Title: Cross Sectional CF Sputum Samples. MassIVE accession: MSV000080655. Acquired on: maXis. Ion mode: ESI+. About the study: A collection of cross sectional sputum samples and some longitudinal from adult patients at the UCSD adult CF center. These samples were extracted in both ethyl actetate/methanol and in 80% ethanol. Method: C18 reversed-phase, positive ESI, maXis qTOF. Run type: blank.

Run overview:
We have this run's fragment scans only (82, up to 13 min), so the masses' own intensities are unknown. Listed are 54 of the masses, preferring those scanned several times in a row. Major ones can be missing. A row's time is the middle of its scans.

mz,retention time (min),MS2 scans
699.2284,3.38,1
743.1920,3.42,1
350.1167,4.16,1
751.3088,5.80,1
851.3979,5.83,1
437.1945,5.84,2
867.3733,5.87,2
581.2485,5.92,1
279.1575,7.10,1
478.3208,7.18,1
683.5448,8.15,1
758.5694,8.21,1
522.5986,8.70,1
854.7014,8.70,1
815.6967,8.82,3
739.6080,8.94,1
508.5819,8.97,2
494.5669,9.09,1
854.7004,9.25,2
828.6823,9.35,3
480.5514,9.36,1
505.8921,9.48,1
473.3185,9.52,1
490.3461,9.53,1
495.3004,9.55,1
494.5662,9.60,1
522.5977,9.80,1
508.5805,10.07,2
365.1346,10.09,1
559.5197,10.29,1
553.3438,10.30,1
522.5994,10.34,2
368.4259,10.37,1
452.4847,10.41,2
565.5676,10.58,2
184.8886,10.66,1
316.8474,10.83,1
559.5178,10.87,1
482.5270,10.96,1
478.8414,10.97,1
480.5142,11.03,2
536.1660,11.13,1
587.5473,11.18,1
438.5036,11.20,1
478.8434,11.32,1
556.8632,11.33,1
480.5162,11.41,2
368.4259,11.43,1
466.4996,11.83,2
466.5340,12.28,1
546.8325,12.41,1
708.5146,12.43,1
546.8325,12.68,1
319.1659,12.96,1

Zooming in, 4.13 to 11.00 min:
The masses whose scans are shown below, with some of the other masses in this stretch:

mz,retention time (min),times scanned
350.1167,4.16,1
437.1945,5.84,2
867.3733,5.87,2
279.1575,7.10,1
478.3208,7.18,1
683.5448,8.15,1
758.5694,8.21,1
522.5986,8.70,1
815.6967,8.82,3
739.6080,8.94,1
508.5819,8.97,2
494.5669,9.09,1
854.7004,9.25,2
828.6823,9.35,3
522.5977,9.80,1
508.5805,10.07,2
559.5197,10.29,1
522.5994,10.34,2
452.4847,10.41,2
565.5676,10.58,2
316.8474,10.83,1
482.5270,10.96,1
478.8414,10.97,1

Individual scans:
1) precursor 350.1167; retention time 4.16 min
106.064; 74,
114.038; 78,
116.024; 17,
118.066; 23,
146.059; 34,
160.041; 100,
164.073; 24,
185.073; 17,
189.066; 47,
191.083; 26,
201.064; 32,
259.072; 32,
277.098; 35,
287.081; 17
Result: No confident match or formula.

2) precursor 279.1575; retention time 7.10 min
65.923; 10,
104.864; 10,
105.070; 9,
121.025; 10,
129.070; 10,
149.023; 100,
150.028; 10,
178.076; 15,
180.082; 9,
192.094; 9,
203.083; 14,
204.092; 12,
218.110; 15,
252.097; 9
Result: Likely formula C16H22O4 ([M+H]+, ion C16H23O4+).
Annotated peaks: 105.070 = C8H9+; 129.070 = C10H9+; 149.023 = C8H5O3+
Ranked candidates for C16H22O4 [M+H]+: Butyl isobutyl phthalate, CCCCOC(=O)c1ccccc1C(=O)OCC(C)C: 5%; Octyl hydrogen phthalate, CCCCCCCCOC(=O)c1ccccc1C(=O)O: 4%; Dibutyl phthalate, CCCCOC(=O)c1ccccc1C(=O)OCCCC: 3%; not listed: 88%

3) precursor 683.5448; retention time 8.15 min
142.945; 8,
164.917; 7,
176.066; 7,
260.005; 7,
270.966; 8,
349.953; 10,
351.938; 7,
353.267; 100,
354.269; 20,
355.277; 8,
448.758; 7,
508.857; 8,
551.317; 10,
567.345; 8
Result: Best ion formula, uncertain: C40H75O8+.
Annotated peaks: 353.267 = C21H37O4+

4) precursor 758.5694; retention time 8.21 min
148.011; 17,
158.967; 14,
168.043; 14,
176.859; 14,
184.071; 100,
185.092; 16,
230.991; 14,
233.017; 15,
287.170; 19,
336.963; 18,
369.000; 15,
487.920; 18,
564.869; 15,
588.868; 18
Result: Best ion formula, uncertain: C42H81NO8P+. Some main peaks are unassigned, so the spectrum may be mixed.

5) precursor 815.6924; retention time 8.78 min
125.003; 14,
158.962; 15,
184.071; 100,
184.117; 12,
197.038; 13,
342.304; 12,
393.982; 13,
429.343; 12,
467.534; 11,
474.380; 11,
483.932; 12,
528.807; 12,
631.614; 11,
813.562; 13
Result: Best ion formula, uncertain: C47H96N2O6P+. A better scan would help confirm this. Some main peaks are unassigned, so the spectrum may be mixed.

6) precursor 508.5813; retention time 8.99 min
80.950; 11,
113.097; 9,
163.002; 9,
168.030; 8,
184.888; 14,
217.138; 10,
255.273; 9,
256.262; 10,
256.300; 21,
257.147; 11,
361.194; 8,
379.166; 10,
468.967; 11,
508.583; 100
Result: Best ion formula, uncertain: C35H74N+.

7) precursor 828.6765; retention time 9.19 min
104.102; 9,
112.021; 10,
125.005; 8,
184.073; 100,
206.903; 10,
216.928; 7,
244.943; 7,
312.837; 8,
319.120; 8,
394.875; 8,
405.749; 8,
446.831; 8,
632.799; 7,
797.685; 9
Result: Best ion formula, uncertain: C48H95NO7P+. A better scan would help confirm this.
Annotated peaks: 184.073 = C5H15NO4P+

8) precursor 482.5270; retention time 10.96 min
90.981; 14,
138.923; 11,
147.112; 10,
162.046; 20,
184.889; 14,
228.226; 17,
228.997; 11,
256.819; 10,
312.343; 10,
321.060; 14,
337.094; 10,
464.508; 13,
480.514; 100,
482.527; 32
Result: Unassigned.

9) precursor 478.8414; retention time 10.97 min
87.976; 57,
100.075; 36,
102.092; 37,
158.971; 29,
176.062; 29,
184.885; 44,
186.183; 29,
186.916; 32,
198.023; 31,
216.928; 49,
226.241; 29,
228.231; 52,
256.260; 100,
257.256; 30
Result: Not annotated.

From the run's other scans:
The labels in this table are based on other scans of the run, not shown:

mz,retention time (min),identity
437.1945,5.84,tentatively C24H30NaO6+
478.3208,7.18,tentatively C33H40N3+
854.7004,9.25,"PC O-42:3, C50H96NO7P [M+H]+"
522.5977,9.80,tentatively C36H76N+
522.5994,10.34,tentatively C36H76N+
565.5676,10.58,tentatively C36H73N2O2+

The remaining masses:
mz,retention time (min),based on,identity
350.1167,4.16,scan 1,unknown
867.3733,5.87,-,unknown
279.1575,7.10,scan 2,probably C16H22O4 [M+H]+
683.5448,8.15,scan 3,tentatively C40H75O8+
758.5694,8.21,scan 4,tentatively C42H81NO8P+ (the spectrum may be mixed)
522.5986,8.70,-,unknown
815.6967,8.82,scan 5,tentatively C47H96N2O6P+ (the spectrum may be mixed)
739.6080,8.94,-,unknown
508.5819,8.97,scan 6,tentatively C35H74N+
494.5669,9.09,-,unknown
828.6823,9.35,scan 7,tentatively C48H95NO7P+
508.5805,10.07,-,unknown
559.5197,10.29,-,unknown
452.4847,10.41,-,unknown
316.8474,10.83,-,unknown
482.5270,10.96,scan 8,unknown
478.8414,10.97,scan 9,unknown